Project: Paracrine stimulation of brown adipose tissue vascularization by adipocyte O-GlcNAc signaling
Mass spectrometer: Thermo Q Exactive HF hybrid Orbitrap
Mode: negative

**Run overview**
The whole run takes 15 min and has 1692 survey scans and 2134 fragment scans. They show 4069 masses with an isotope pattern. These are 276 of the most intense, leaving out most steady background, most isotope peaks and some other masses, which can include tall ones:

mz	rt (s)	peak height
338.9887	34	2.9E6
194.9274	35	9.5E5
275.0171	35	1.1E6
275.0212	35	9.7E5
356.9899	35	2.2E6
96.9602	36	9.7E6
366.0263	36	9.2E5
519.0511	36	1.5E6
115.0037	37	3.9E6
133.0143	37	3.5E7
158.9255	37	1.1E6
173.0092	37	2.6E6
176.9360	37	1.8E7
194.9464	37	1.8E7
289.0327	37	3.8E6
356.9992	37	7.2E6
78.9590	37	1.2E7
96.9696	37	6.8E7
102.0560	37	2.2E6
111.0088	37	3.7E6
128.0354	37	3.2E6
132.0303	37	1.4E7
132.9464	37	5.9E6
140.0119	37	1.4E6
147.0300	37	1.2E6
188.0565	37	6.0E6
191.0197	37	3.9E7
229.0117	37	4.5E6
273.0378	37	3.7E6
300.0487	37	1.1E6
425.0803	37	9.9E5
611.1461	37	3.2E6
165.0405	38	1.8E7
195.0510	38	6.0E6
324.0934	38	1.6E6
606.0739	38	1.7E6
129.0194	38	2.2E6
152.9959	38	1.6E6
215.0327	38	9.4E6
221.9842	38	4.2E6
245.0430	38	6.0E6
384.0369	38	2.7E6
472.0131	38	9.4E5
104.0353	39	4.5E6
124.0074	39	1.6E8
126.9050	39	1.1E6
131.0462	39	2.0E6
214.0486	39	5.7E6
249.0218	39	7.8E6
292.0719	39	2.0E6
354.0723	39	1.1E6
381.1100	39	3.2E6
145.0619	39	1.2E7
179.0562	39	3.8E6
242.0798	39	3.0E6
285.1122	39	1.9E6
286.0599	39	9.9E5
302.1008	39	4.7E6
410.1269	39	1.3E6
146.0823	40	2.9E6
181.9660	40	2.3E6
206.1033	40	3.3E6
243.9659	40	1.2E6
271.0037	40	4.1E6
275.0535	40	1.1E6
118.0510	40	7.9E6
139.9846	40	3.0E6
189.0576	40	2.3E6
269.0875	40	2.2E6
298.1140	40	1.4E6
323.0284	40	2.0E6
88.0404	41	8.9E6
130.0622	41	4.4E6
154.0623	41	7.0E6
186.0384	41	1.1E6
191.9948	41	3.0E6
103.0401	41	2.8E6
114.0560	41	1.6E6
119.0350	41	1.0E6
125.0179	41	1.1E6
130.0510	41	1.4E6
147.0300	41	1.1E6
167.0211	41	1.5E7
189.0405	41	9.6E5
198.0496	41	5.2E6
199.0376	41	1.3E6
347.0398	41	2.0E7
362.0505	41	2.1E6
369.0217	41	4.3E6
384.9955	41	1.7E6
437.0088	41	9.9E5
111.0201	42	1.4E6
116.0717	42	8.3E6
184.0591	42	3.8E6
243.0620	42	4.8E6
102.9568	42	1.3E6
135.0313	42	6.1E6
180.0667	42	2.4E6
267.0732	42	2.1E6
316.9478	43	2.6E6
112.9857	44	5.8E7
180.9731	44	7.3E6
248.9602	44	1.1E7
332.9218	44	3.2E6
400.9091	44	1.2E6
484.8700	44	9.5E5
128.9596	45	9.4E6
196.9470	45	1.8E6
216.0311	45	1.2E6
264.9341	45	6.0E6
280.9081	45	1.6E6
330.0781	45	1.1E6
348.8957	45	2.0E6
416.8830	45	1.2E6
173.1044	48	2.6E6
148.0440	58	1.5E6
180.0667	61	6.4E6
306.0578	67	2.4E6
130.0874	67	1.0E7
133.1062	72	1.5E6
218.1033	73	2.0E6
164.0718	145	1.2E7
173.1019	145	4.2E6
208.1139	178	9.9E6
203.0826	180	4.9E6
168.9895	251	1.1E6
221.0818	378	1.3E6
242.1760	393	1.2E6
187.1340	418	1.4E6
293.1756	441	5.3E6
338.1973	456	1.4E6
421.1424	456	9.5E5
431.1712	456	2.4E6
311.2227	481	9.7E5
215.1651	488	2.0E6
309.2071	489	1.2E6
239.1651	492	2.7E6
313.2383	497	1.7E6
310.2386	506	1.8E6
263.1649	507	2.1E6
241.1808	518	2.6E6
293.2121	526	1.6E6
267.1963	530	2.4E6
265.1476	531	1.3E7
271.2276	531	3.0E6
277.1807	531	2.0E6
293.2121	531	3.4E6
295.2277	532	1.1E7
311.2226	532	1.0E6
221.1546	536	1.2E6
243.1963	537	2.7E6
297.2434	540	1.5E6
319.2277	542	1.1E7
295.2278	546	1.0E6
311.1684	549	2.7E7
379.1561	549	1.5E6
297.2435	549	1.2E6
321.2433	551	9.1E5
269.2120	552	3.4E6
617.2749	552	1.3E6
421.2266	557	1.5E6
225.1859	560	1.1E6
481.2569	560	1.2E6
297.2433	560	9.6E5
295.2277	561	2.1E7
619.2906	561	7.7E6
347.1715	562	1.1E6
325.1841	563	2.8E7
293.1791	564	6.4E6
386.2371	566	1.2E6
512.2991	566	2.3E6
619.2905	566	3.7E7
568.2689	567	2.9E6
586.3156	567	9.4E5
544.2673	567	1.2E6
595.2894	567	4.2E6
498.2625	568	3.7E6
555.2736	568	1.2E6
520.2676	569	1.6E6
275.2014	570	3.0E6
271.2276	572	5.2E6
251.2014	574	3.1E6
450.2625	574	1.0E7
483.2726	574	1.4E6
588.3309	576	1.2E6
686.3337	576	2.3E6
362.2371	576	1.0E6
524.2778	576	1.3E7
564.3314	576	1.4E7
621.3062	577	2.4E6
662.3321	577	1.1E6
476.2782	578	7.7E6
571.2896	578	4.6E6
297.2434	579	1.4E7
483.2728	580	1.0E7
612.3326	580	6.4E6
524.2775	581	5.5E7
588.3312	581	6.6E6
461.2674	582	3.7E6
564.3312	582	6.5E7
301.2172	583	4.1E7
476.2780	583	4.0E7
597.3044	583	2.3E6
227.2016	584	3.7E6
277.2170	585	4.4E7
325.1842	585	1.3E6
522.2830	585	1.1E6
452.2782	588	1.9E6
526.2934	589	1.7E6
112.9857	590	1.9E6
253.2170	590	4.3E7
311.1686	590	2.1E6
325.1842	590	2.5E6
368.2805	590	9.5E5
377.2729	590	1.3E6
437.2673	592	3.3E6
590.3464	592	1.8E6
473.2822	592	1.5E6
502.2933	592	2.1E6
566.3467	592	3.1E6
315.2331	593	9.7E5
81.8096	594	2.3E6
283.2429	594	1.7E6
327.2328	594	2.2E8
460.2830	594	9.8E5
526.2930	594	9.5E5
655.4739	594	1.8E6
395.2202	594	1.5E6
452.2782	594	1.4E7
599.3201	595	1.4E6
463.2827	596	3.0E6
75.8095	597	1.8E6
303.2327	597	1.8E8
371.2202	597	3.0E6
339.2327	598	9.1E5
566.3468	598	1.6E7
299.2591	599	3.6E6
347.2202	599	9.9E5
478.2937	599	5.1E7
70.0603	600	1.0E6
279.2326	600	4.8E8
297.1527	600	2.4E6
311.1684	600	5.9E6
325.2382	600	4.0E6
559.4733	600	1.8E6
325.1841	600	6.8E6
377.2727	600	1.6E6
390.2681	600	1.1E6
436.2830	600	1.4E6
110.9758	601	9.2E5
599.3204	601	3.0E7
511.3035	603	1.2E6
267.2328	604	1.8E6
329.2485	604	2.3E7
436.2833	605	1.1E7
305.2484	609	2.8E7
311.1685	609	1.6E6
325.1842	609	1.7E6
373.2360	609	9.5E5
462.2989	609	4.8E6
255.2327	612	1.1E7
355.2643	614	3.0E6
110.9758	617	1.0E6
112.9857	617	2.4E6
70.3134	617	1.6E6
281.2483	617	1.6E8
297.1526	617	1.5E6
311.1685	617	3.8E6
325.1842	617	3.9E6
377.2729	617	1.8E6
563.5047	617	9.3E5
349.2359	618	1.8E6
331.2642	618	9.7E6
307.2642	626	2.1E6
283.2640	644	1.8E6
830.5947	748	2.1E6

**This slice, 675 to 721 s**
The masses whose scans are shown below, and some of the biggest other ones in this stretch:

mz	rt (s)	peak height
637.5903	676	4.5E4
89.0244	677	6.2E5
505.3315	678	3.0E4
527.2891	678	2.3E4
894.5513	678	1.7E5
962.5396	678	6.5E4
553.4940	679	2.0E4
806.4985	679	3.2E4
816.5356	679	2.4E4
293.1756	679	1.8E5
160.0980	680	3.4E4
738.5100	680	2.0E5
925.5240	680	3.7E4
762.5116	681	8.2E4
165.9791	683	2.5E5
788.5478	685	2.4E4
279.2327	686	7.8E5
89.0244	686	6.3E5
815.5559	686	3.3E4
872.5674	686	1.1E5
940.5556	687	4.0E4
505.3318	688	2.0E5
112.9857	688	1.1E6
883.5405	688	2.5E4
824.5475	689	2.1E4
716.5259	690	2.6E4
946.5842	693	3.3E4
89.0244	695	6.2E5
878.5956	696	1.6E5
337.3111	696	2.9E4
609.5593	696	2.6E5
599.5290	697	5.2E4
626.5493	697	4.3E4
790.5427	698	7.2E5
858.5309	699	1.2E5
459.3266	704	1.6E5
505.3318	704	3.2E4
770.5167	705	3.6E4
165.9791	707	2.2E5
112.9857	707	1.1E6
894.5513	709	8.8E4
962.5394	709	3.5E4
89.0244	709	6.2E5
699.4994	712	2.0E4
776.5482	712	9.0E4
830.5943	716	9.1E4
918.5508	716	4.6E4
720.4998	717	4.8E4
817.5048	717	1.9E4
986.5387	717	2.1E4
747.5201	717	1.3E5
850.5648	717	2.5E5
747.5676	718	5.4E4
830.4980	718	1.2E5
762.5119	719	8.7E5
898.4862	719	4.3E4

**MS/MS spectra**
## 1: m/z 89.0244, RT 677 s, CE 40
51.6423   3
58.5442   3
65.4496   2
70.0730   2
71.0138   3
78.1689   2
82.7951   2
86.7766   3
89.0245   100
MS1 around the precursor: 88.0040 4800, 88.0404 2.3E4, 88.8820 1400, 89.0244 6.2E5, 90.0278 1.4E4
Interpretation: Ion formula probably C3H5O3-.

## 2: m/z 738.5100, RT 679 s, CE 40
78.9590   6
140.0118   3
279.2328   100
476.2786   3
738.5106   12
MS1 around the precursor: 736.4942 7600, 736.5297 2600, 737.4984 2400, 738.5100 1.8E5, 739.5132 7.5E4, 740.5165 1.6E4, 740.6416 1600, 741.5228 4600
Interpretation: Fragments are those of a phosphatidylethanolamine. Mass fits PE 18:2_18:2, C41H74NO8P, as [M-H]-.
Peak formulas, by exact mass: 738.5106 precursor; 279.2328 C18H31O2-; 78.9590 O3P-

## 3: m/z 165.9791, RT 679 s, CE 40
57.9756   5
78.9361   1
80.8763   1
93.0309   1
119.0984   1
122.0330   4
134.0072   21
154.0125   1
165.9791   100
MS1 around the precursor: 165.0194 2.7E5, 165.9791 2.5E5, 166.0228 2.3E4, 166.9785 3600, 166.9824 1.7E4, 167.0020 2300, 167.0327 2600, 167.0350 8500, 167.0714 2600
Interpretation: Ranked ion formulas (unconfirmed): C7H4NS2- 0.90. The first would be C7H5NS2 as [M-H]-. Under C7H4NS2-: fragments: 134.0072 C7H4NS-, 57.9756 CNS-.

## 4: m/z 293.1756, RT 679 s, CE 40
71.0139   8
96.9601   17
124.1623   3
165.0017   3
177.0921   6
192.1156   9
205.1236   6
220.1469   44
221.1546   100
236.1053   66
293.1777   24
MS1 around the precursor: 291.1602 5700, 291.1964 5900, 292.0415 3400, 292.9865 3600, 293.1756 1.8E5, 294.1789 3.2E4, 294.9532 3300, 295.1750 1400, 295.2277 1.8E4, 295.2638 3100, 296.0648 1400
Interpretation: [M-H]- of C17H26O4; probably CC(C)(C)C1=CC(O)(CCC(=O)O)C=C(C(C)(C)C)C1=O or a near isomer. Confidence 0.81. Likely class: Prenol lipids.
Possible structures for C17H26O4 [M-H]- (probability): CC(C)(C)C1=CC(O)(CCC(=O)O)C=C(C(C)(C)C)C1=O (0.43); something else (0.57)
Peak formulas, by exact mass: 293.1777 precursor; 236.1053 C13H16O4-•; 221.1546 C14H21O2-; 220.1469 C14H20O2-•; 205.1236 C13H17O2-; 177.0921 C11H13O2-; 71.0139 C3H3O2-

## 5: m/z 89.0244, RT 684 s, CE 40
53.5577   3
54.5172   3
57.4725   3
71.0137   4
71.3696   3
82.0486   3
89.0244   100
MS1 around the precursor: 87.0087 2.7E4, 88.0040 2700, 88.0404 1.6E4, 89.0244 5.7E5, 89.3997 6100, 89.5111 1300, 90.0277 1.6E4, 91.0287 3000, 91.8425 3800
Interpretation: Ion formula C3H5O3-; adduct and structure open. This scan alone may not settle the call.

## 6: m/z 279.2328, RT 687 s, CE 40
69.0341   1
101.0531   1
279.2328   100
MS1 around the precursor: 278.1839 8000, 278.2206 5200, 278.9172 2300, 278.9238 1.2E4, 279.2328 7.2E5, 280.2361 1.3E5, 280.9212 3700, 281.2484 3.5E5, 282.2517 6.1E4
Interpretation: Ion formula C18H31O2-; adduct and structure open. This scan alone may not settle the call. Confidence 0.92.
Peak formulas, by exact mass: 279.2328 precursor; 69.0341 C4H5O-

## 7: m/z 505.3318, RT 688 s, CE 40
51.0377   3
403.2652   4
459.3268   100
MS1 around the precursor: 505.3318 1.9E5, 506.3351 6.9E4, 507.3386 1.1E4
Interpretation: Ion formula probably C33H45O4-. This scan alone may not settle the call. Confidence 0.69.
Peak formulas, by exact mass: 459.3268 C32H43O2-

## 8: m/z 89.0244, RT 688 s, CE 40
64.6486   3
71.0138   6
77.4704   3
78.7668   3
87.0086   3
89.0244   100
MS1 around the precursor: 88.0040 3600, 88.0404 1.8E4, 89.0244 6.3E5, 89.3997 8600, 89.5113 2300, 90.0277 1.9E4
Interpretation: Ion formula C3H5O3-; adduct and structure open. This scan alone may not settle the call.

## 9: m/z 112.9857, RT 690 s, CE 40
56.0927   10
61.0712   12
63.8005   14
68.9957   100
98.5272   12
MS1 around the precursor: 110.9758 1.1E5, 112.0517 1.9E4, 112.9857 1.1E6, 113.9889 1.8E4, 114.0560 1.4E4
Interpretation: [M-H]- of C2HF3O2, probably Trifluoroacetic acid, O=C(O)C(F)(F)F. This scan alone may not settle the call. Confidence 0.77.
Possible structures for C2HF3O2 [M-H]- (probability): Trifluoroacetic acid, O=C(O)C(F)(F)F (0.77); something else (0.23)
Peak formulas, by exact mass: 68.9957 CF3-

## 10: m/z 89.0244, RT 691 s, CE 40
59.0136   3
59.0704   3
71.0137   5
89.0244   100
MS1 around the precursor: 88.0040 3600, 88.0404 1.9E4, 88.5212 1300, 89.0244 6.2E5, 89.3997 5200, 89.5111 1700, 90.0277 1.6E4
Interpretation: C3H5O3-; most likely C3H6O3 as [M-H]-. No structure assigned. Confidence 0.90.
Peak formulas, by exact mass: 89.0244 precursor; 71.0137 C3H3O2-; 59.0136 C2H3O2-

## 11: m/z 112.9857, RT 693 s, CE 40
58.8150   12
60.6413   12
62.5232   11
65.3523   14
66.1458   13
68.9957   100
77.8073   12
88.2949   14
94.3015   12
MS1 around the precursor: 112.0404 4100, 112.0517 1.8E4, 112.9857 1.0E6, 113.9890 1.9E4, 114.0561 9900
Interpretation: Ion formula C2F3O2-; adduct and structure open. This scan alone may not settle the call.

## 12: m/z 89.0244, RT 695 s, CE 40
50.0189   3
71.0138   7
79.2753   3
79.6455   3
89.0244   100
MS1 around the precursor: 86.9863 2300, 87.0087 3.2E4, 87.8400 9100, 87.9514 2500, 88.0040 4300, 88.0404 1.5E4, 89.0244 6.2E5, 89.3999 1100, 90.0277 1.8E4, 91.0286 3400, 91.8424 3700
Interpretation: C3H5O3-; most likely C3H6O3 as [M-H]-. No structure assigned.

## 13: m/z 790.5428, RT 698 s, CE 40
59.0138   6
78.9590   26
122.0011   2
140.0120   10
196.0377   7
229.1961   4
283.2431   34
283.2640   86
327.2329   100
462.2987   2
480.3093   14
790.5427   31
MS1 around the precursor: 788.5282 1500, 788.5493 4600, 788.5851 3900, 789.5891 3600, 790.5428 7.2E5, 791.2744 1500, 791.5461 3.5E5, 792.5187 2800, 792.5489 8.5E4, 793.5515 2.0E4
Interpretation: The fragments point to phosphatidylethanolamine: PE 18:0_22:6, C45H78NO8P, [M-H]-.
Peak formulas, by exact mass: 790.5427 precursor; 480.3093 C23H47NO7P-; 327.2329 C22H31O2-; 283.2640 C18H35O2-; 283.2431 C21H31-; 196.0377 C5H11NO5P-; 140.0120 C2H7NO4P-; 78.9590 O3P-; 59.0138 C2H3O2-

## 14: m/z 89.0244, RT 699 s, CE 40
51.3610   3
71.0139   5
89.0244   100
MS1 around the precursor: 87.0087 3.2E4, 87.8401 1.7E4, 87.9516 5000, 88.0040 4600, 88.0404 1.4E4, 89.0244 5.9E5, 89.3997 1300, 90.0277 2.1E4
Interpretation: C3H5O3-; most likely C3H6O3 as [M-H]-. No structure assigned. This scan alone may not settle the call. Confidence 0.84.
Possible structures for C3H6O3 [M-H]- (probability): Dihydroxyacetone, O=C(CO)CO (0.13); Lactic acid, CC(O)C(=O)O (0.09); something else (0.78)
Peak formulas, by exact mass: 89.0244 precursor; 71.0139 C3H3O2-

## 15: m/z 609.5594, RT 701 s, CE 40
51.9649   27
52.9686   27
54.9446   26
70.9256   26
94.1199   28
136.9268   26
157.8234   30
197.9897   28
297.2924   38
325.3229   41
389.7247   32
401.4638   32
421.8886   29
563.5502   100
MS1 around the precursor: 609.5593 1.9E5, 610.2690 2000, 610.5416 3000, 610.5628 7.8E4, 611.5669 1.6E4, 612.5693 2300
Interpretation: Ion formula probably C37H73N2O4-. Some main peaks are unassigned, so the spectrum may be mixed.

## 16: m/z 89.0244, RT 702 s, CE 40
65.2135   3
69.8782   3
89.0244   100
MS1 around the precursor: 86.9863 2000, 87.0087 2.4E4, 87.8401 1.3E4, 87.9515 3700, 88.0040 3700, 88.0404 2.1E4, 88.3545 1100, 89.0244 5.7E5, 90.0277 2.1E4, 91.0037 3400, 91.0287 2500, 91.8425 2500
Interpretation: Ion formula C3H5O3-; adduct and structure open. This scan alone may not settle the call.

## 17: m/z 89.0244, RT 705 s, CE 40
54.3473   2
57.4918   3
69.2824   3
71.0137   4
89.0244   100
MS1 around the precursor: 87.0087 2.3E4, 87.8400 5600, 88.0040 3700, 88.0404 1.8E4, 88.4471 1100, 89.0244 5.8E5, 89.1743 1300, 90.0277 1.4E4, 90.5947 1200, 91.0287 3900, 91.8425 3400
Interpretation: Ion formula C3H5O3-; adduct and structure open. This scan alone may not settle the call.

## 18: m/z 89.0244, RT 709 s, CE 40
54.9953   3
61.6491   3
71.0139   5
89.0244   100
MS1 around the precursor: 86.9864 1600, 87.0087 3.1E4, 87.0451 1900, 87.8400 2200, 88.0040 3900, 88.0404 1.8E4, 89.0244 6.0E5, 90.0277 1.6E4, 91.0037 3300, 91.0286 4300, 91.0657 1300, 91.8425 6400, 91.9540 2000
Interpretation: [M-H]- of C3H6O3; best candidate, uncertain: Lactic acid, CC(O)C(=O)O.

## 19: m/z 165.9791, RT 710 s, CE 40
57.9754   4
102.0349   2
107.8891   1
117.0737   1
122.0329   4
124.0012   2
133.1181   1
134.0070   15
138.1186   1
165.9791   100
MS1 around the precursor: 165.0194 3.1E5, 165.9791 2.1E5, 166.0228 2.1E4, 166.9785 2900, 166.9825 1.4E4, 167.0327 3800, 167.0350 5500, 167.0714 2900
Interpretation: Ranked ion formulas (unconfirmed): C7H4NS2- 0.91. The first would be C7H5NS2 as [M-H]-. Under C7H4NS2-: peaks explained: 134.0070 C7H4NS-, 102.0349 C7H4N-, 57.9754 CNS-.

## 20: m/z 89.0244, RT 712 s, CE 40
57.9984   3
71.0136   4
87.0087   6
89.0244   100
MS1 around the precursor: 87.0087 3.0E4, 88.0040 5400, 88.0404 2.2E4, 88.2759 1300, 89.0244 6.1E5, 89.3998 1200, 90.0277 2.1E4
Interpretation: C3H5O3-; most likely C3H6O3 as [M-H]-. No structure assigned.

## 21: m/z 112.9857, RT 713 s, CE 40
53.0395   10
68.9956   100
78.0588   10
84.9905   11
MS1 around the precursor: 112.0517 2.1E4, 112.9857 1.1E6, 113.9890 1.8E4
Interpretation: C2F3O2-; most likely C2HF3O2 as [M-H]-. No structure assigned. Confidence 0.92. Likely class: Carboxylic acids and derivatives. This scan alone may not settle the call.
Possible structures for C2HF3O2 [M-H]- (probability): Trifluoroacetic acid, O=C(O)C(F)(F)F (0.47); 2,2-difluoro-2-hydroxyacetyl fluoride, O=C(F)C(O)(F)F (0.10); 3,3,4-trifluorodioxetane, FC1OOC1(F)F (0.04); something else (0.39)
Peak formulas, by exact mass: 84.9905 CF3O-; 68.9956 CF3-

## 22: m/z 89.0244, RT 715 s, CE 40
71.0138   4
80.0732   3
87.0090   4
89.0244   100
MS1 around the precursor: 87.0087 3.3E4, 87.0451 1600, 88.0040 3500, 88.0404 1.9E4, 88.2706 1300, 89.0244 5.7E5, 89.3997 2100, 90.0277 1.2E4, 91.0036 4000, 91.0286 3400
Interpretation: C3H5O3-; most likely C3H6O3 as [M-H]-. No structure assigned.

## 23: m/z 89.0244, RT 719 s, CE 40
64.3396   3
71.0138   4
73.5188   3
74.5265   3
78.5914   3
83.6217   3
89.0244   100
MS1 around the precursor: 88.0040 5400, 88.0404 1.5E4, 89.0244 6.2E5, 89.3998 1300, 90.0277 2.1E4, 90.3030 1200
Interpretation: Ion formula C3H5O3-; adduct and structure open. This scan alone may not settle the call.

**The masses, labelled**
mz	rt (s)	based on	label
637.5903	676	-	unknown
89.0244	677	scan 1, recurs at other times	tentatively C3H5O3- (perhaps background, or a peak's tail)
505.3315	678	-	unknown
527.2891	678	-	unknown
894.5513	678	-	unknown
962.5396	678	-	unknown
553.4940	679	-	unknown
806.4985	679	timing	probably [M-H+HCOONa]- of the molecule that gives 738.5100 (PE 18:2_18:2)
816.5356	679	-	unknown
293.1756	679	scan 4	likely CC(C)(C)C1=CC(O)(CCC(=O)O)C=C(C(C)(C)C)C1=O or an isomer, C17H26O4 [M-H]-, usually a lab contaminant
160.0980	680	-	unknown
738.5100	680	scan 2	PE 18:2_18:2, C41H74NO8P [M-H]-
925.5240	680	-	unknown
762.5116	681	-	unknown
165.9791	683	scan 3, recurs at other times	unknown (perhaps background, or a peak's tail)
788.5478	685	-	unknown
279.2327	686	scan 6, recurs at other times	probably C18H31O2- (perhaps background, or a peak's tail)
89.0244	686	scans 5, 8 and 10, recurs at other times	probably C3H6O3 [M-H]- (perhaps background, or a peak's tail)
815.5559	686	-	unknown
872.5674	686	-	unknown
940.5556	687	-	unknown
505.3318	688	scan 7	tentatively C33H45O4-
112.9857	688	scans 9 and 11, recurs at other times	likely Trifluoroacetic acid, C2HF3O2 [M-H]-, usually a lab contaminant (perhaps background, or a peak's tail)
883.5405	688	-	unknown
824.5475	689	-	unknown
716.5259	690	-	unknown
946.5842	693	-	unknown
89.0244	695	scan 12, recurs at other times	probably C3H6O3 [M-H]- (perhaps background, or a peak's tail)
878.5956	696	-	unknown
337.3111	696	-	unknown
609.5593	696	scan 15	tentatively C37H73N2O4- (the spectrum may be mixed), which with 599.5290 and 626.5493 fits [M+HCOO]- of C36H72N2O2
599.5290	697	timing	probably [M+Cl]- of the molecule that gives 609.5593 (tentatively C36H72N2O2)
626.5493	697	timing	probably [M+NO3]- of the molecule that gives 609.5593 (tentatively C36H72N2O2)
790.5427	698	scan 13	PE 18:0_22:6, C45H78NO8P [M-H]-
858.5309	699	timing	probably [M-H+HCOONa]- of the molecule that gives 790.5427 (PE 18:0_22:6)
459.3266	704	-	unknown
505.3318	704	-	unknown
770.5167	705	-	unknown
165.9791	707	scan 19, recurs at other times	unknown (perhaps background, or a peak's tail)
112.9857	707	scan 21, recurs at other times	probably C2HF3O2 [M-H]- (perhaps background, or a peak's tail)
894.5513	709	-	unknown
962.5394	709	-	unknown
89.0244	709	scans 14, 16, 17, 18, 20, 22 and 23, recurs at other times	tentatively Lactic acid, C3H6O3 [M-H]- (perhaps background, or a peak's tail)
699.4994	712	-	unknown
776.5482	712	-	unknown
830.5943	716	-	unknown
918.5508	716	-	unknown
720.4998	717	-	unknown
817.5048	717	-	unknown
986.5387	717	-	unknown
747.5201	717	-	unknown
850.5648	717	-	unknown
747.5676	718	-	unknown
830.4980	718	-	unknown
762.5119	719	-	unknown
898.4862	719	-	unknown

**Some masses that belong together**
- At 680 s, 2 masses probably come from one molecule, PE 18:2_18:2 (C41H74NO8P): 738.5100 [M-H]- and 806.4985 [M-H+HCOONa]-.
- At 696 s, 3 masses probably come from one molecule, C36H72N2O2: 609.5593 [M+HCOO]-, 599.5290 [M+Cl]- and 626.5493 [M+NO3]-.
- At 698 s, 2 masses probably come from one molecule, PE 18:0_22:6 (C45H78NO8P): 790.5427 [M-H]- and 858.5309 [M-H+HCOONa]-.